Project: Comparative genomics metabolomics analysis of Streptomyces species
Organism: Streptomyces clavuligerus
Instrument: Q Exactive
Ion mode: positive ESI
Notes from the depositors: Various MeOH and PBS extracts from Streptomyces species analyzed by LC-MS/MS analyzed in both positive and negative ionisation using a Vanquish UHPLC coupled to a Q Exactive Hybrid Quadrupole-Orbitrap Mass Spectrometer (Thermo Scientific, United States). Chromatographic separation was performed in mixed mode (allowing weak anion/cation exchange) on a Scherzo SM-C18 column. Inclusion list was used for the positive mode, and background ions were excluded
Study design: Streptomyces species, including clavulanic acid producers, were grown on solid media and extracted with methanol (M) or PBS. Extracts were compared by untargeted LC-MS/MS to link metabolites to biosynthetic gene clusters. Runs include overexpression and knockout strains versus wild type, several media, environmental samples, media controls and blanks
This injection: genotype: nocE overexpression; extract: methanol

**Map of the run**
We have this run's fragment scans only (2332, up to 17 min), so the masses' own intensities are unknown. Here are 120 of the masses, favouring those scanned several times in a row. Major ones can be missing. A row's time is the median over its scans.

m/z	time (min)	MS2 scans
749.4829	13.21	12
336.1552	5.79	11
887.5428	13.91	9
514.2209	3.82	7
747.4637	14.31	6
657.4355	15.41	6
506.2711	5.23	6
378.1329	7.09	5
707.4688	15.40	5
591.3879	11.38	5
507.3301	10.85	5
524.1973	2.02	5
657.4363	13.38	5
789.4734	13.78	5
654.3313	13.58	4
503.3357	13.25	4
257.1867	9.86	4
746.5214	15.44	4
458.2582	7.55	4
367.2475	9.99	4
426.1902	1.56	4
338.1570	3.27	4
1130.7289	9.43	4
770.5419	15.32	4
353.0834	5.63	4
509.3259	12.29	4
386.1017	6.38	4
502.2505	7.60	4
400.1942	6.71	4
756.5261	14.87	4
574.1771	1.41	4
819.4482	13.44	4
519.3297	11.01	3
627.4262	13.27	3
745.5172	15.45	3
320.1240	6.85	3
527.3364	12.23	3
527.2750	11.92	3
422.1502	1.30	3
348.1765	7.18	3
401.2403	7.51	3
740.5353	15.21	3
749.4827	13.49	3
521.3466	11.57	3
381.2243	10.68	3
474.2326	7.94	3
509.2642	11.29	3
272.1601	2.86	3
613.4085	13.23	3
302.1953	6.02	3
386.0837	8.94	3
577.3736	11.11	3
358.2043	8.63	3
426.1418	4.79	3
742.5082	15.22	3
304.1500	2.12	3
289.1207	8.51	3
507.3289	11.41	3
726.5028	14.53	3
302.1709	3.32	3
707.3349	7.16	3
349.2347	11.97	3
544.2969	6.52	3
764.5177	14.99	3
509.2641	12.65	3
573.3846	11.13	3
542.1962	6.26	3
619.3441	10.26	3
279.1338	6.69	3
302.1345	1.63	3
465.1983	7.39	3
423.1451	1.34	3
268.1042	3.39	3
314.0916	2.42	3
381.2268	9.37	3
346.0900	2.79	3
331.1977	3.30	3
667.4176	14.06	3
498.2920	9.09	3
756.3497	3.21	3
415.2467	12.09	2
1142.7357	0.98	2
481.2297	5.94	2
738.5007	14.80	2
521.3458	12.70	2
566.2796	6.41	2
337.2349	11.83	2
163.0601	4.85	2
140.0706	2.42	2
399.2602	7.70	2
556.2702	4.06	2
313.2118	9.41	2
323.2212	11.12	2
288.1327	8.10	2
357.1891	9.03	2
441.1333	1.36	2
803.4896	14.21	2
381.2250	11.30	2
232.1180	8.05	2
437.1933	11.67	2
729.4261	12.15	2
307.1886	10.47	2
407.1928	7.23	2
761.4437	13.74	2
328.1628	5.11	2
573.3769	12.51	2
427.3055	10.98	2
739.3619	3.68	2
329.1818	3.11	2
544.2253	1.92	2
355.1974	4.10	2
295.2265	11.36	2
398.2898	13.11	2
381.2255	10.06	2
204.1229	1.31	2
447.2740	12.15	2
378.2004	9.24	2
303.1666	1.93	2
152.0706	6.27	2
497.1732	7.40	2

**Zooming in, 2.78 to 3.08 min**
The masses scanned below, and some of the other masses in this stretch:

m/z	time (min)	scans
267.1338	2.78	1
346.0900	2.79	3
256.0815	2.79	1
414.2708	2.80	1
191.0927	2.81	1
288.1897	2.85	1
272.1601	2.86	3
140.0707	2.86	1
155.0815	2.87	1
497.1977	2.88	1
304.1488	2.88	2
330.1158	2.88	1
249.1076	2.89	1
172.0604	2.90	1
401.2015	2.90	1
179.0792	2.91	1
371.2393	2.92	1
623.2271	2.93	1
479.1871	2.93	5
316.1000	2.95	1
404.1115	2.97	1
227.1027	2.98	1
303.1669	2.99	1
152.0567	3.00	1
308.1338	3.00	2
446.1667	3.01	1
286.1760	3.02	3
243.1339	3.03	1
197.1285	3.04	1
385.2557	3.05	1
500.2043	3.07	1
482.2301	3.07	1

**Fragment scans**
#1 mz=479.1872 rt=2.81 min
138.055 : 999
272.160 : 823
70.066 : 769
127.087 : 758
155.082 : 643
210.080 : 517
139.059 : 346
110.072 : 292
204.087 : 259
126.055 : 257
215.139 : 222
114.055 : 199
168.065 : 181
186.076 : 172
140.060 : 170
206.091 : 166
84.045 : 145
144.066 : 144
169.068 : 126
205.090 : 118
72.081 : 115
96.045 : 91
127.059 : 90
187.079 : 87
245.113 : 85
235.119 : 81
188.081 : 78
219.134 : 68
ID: Composition C19H31N2O12+; not identified further. (p = 0.93).
Peaks: 245.113 = C10H17N2O5+; 219.134 = C9H19N2O4+; 215.139 = C10H19N2O3+; 210.080 = C13H10N2O+•; 204.087 = C8H14NO5+; 186.076 = C8H12NO4+; 168.065 = C8H10NO3+; 155.082 = C7H11N2O2+; 144.066 = C6H10NO3+; 138.055 = C7H8NO2+; 127.087 = C6H11N2O+; 126.055 = C6H8NO2+; 114.055 = C5H8NO2+; 96.045 = C5H6NO+; 84.045 = C4H6NO+; 72.081 = C4H10N+; 70.066 = C4H8N+

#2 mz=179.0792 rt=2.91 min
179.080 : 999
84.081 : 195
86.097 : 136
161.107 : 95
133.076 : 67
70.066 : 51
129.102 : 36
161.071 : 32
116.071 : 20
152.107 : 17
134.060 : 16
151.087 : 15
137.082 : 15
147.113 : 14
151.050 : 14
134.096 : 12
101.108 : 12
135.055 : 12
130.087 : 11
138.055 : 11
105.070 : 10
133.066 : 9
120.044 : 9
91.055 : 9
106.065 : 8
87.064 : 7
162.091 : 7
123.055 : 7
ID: Ion C7H12N2NaO2+, likely [M+Na]+ of C7H12N2O2; structure open. This ion alone may not settle the call. (p = 0.70).
Peaks: 179.080 = C7H12N2NaO2+ (precursor); 138.055 = C7H8NO2+; 130.087 = C6H12NO2+ (CNNa lost); 120.044 = C7H6NO+; 116.071 = C5H10NO2+ (C2H2NNa lost); 91.055 = C7H7+; 86.097 = C5H12N+ (C2NNaO2 lost); 84.081 = C5H10N+ (C2H2NNaO2 lost); 70.066 = C4H8N+

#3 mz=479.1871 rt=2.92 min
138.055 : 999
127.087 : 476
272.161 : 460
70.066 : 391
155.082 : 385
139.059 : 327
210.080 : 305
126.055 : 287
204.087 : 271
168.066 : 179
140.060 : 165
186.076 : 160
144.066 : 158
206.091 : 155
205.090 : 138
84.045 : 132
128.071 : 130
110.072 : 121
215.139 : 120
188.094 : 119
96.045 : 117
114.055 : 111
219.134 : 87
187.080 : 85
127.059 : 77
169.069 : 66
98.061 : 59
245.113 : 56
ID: Composition C19H31N2O12+; not identified further. (p = 0.93).
Peaks: 245.113 = C10H17N2O5+; 219.134 = C9H19N2O4+; 215.139 = C10H19N2O3+; 210.080 = C13H10N2O+•; 204.087 = C8H14NO5+; 188.094 = C11H12N2O+•; 186.076 = C8H12NO4+; 168.066 = C8H10NO3+; 155.082 = C7H11N2O2+; 144.066 = C6H10NO3+; 138.055 = C7H8NO2+; 128.071 = C6H10NO2+; 127.087 = C6H11N2O+; 126.055 = C6H8NO2+; 114.055 = C5H8NO2+; 98.061 = C5H8NO+; 96.045 = C5H6NO+; 84.045 = C4H6NO+; 70.066 = C4H8N+

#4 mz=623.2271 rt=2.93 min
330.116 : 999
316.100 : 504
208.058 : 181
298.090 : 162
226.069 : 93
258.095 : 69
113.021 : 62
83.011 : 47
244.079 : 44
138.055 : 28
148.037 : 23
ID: Tentative composition C23H40N2NaO16+. (p = 0.57).
Peaks: 330.116 = C12H21NNaO8+; 316.100 = C11H19NNaO8+; 298.090 = C11H17NNaO7+; 258.095 = C9H17NNaO6+; 244.079 = C8H15NNaO6+; 226.069 = C8H13NNaO5+; 208.058 = C8H11NNaO4+; 113.021 = C3H6NaO3+; 83.011 = C2H4NaO2+

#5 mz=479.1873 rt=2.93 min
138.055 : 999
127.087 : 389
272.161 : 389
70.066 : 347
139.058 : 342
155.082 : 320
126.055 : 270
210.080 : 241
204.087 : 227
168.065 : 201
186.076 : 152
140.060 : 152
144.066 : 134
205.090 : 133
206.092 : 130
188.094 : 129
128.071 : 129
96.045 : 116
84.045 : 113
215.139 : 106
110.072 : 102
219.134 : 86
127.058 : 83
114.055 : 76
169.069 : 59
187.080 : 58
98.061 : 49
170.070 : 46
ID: Composition C19H31N2O12+; not identified further. (p = 0.93).
Peaks: 219.134 = C9H19N2O4+; 215.139 = C10H19N2O3+; 210.080 = C13H10N2O+•; 204.087 = C8H14NO5+; 188.094 = C11H12N2O+•; 186.076 = C8H12NO4+; 168.065 = C8H10NO3+; 155.082 = C7H11N2O2+; 144.066 = C6H10NO3+; 138.055 = C7H8NO2+; 128.071 = C6H10NO2+; 127.087 = C6H11N2O+; 126.055 = C6H8NO2+; 114.055 = C5H8NO2+; 98.061 = C5H8NO+; 96.045 = C5H6NO+; 84.045 = C4H6NO+; 70.066 = C4H8N+

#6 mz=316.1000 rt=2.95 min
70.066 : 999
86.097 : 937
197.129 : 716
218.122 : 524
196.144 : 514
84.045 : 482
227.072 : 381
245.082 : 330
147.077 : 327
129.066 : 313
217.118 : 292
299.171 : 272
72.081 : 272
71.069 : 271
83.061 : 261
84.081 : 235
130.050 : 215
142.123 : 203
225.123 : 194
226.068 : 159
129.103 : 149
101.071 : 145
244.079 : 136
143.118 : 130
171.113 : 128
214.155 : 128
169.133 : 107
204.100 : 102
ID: Composition C11H19NNaO8+; not identified further. This ion alone may not settle the call.

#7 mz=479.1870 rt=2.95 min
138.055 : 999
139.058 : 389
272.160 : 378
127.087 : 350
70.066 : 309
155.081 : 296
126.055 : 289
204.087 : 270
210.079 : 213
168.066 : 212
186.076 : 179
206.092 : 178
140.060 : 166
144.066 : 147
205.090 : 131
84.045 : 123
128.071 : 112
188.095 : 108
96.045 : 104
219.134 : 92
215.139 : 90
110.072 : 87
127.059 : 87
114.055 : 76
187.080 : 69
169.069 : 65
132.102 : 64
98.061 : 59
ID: Composition C19H31N2O12+; not identified further. (p = 0.93).
Peaks: 219.134 = C9H19N2O4+; 215.139 = C10H19N2O3+; 210.079 = C13H10N2O+•; 204.087 = C8H14NO5+; 188.095 = C11H12N2O+•; 186.076 = C8H12NO4+; 168.066 = C8H10NO3+; 155.081 = C7H11N2O2+; 144.066 = C6H10NO3+; 138.055 = C7H8NO2+; 132.102 = C6H14NO2+; 128.071 = C6H10NO2+; 127.087 = C6H11N2O+; 126.055 = C6H8NO2+; 114.055 = C5H8NO2+; 98.061 = C5H8NO+; 96.045 = C5H6NO+; 84.045 = C4H6NO+; 70.066 = C4H8N+

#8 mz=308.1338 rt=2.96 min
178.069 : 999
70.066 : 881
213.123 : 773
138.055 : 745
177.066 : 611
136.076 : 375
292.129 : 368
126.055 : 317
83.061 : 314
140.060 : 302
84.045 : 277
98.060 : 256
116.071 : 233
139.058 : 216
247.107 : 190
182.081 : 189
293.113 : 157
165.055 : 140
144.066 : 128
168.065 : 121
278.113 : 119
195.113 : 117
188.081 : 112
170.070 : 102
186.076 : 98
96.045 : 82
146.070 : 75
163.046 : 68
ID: Composition C12H22NO8+; not identified further. A better scan would help confirm this.

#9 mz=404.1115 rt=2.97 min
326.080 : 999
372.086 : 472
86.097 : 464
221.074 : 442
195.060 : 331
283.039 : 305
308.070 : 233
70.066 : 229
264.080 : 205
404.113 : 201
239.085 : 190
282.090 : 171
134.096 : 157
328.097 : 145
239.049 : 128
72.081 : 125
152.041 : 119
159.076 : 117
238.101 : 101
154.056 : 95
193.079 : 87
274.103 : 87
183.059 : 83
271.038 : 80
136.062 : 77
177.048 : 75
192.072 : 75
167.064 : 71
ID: Mass differences fit CH4O to 372.086. Small ions: 159.076 C6H11N2O3+, 136.062 C5H6N5+, 134.096 C9H12N+, 86.097 C5H12N+. Commonly read as 86.097 (leucine or isoleucine immonium), though other structures fit.

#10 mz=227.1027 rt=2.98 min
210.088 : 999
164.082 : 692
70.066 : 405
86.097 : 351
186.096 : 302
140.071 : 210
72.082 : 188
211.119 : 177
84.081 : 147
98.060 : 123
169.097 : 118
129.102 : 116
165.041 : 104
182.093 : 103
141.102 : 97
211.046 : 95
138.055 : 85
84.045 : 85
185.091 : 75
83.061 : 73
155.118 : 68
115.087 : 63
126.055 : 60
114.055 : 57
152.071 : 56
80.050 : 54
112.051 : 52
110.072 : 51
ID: Composition C10H15N2O4+; not identified further. A better scan would help confirm this.

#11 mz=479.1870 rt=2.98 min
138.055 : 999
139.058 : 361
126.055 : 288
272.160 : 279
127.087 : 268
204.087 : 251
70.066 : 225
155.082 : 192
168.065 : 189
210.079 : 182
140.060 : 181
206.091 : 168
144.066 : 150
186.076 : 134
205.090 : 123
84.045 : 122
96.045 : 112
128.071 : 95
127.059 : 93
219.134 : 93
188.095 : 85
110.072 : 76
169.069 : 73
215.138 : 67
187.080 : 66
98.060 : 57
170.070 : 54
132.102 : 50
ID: Likely (NAG)(NAM)-None, CC(=O)NC1C(OC2C(CO)OC(O)C(NC(C)=O)C2OC(C)C(=O)O)OC(CO)C(O)C1O or a close isomer (C19H32N2O13, [M+H-H2O]+). (p = 0.75). Likely class: Organooxygen compounds.
Peaks: 219.134 = C9H19N2O4+; 215.138 = C10H19N2O3+; 210.079 = C13H10N2O+•; 204.087 = C8H14NO5+; 186.076 = C8H12NO4+; 168.065 = C8H10NO3+; 155.082 = C7H11N2O2+; 144.066 = C6H10NO3+; 138.055 = C7H8NO2+; 132.102 = C6H14NO2+; 128.071 = C6H10NO2+; 127.087 = C6H11N2O+; 126.055 = C6H8NO2+; 98.060 = C5H8NO+; 96.045 = C5H6NO+; 84.045 = C4H6NO+; 70.066 = C4H8N+
Possible structures (probability): (NAG)(NAM)-None, CC(=O)NC1C(OC2C(CO)OC(O)C(NC(C)=O)C2OC(C)C(=O)O)OC(CO)C(O)C1O as [M+H-H2O]+ (12%); (NAG)(anNAM)-None, CC(=O)NC1C(OC2C3COC(O3)C(NC(C)=O)C2OC(C)C(=O)O)OC(CO)C(O)C1O as [M+H]+ (4%); something else (84%)

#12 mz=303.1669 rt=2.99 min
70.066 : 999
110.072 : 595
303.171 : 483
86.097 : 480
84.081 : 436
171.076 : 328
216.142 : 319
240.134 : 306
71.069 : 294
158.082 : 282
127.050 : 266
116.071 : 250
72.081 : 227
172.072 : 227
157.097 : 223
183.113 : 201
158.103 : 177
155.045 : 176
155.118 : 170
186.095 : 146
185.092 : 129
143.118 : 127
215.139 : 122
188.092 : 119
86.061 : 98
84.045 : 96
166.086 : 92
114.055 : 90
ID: Small ions: 172.072 C6H10N3O3+, 171.076 C7H11N2O3+, 158.082 C7H12NO3+, 157.097 C7H13N2O2+, 155.118 C8H15N2O+, 155.045 C6H7N2O3+, 143.118 C7H15N2O+, 127.050 C5H7N2O2+, 116.071 C5H10NO2+, 114.055 C5H8NO2+, 110.072 C5H8N3+, 86.097 C5H12N+, 86.061 C4H8NO+, 84.081 C5H10N+, 84.045 C4H6NO+. Commonly read as 110.072 (histidine immonium), 86.097 (leucine or isoleucine immonium), 84.081 (lysine or pipecolate immonium), though other structures fit.

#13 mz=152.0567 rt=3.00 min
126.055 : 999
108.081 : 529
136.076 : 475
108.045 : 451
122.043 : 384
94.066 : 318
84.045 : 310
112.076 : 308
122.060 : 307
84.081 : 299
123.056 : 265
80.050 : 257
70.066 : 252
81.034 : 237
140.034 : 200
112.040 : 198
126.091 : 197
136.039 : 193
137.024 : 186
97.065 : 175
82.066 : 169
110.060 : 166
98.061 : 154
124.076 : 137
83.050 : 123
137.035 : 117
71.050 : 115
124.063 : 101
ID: Tentative composition C5H6N5O+. A better scan would help confirm this. Much of the strong signal is not assigned to this ion.

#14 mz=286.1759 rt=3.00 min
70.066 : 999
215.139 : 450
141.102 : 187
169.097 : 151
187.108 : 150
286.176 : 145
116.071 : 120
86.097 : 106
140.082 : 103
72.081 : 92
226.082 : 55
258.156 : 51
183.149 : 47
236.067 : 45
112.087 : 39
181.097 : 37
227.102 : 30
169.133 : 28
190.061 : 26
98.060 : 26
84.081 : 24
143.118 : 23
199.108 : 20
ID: [M+H]+ of C13H23N3O4; a weak lead is Ala-Pro-Val, CC(N)C(=O)N1CCCC1C(=O)NC(C(=O)O)C(C)C or something close to it. (p = 0.62).
Peaks: 286.176 = C13H24N3O4+ (precursor); 215.139 = C10H19N2O3+ (C3H5NO lost); 187.108 = C8H15N2O3+ (C5H9NO lost); 183.149 = C10H19N2O+; 169.097 = C8H13N2O2+; 141.102 = C7H13N2O+; 140.082 = C6H10N3O+; 116.071 = C5H10NO2+; 86.097 = C5H12N+; 72.081 = C4H10N+; 70.066 = C4H8N+

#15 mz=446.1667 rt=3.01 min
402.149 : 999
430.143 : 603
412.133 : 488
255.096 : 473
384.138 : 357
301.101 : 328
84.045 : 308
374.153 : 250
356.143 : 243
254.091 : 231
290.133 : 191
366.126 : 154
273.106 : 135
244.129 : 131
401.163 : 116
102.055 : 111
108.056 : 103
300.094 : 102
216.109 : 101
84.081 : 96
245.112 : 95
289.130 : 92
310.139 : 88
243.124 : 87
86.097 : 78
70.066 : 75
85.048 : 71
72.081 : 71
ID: Small ions: 108.056 C5H6N3+, 102.055 C4H8NO2+, 86.097 C5H12N+, 84.081 C5H10N+, 84.045 C4H6NO+. Commonly read as 84.045 (glutamate or glutamine fragment), though other structures fit.

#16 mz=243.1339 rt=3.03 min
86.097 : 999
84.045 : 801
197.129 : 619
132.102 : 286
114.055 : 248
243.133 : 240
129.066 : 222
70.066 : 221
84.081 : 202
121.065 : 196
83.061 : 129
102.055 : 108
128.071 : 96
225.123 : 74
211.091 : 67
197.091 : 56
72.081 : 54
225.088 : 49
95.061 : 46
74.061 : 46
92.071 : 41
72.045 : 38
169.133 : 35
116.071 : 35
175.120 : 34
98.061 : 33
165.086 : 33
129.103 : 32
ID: Composition C11H19N2O4+; not identified further. (p = 1.00). Likely class: Carboxylic acids and derivatives.
Peaks: 243.133 = C11H19N2O4+ (precursor); 225.123 = C11H17N2O3+ (H2O lost); 197.129 = C10H17N2O2+ (CH2O2 lost); 197.091 = C9H13N2O3+ (C2H6O lost); 132.102 = C6H14NO2+; 129.066 = C5H9N2O2+; 128.071 = C6H10NO2+; 121.065 = C8H9O+; 114.055 = C5H8NO2+; 102.055 = C4H8NO2+; 95.061 = C5H7N2+; 92.071 = C3H10NO2+; 86.097 = C5H12N+; 84.081 = C5H10N+; 84.045 = C4H6NO+; 83.061 = C4H7N2+; 74.061 = C3H8NO+; 72.081 = C4H10N+; 70.066 = C4H8N+

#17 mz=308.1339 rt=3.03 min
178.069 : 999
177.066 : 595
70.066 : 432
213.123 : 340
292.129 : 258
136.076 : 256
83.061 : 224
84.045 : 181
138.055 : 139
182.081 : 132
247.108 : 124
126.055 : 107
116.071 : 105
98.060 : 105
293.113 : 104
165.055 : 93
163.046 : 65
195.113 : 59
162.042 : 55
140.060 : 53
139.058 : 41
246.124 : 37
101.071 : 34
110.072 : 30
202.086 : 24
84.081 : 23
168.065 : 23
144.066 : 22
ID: Composition C12H22NO8+; not identified further. A better scan would help confirm this.

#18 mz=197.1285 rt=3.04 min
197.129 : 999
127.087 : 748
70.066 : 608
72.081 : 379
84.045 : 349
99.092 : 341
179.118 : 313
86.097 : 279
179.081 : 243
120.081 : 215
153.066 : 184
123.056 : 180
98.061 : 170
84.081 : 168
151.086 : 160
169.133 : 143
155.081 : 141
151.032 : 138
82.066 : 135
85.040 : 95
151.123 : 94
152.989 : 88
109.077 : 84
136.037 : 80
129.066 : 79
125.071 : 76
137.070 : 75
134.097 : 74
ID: Composition C10H17N2O2+; not identified further. A better scan would help confirm this. (p = 0.97).
Peaks: 197.129 = C10H17N2O2+ (precursor); 179.118 = C10H15N2O+ (H2O lost); 169.133 = C9H17N2O+ (CO lost); 155.081 = C7H11N2O2+ (C3H6 lost); 153.066 = C7H9N2O2+ (C3H8 lost); 151.123 = C9H15N2+ (CH2O2 lost); 151.086 = C8H11N2O+ (C2H6O lost); 137.070 = C7H9N2O+ (C3H8O lost); 134.097 = C9H12N+ (CH5NO2 lost); 129.066 = C5H9N2O2+ (C5H8 lost); 127.087 = C6H11N2O+ (C4H6O lost); 125.071 = C6H9N2O+ (C4H8O lost); 123.056 = C6H7N2O+ (C4H10O lost); 120.081 = C8H10N+ (C2H7NO2 lost); 109.077 = C6H9N2+ (C4H8O2 lost); 99.092 = C5H11N2+ (C5H6O2 lost); 98.061 = C5H8NO+ (C5H9NO lost); 86.097 = C5H12N+; 85.040 = C3H5N2O+; 84.081 = C5H10N+; 84.045 = C4H6NO+; 82.066 = C5H8N+; 72.081 = C4H10N+; 70.066 = C4H8N+

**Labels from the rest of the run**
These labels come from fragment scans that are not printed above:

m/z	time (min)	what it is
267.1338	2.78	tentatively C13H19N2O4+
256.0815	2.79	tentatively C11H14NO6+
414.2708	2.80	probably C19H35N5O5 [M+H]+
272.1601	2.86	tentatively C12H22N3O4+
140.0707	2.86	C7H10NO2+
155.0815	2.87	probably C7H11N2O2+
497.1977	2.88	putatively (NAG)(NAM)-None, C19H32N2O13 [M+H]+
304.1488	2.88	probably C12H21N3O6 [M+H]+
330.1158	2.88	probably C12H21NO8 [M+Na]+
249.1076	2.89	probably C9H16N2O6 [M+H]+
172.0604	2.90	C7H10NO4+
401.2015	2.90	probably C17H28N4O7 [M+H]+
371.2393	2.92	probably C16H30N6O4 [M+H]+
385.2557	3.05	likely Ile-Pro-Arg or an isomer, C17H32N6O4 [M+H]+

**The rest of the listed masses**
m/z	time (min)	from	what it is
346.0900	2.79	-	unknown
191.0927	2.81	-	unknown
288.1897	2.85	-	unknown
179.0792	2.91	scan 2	probably C7H12N2O2 [M+Na]+
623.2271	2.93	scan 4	tentatively C23H40N2NaO16+
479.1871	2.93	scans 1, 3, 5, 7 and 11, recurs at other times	likely (NAG)(NAM)-None or an isomer, C19H32N2O13 [M+H-H2O]+ (perhaps background, or a peak's tail)
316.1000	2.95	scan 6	probably C11H19NNaO8+
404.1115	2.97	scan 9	unknown
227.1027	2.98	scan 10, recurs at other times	probably C10H15N2O4+ (perhaps background, or a peak's tail)
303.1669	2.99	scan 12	unknown
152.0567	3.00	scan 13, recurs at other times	tentatively C5H6N5O+ (the spectrum may be mixed) (perhaps background, or a peak's tail)
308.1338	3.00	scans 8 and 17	probably C12H22NO8+
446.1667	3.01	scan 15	unknown
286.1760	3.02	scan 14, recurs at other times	tentatively Ala-Pro-Val or an isomer, C13H23N3O4 [M+H]+ (perhaps background, or a peak's tail)
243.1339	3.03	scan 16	C11H19N2O4+
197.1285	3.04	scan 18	probably C10H17N2O2+
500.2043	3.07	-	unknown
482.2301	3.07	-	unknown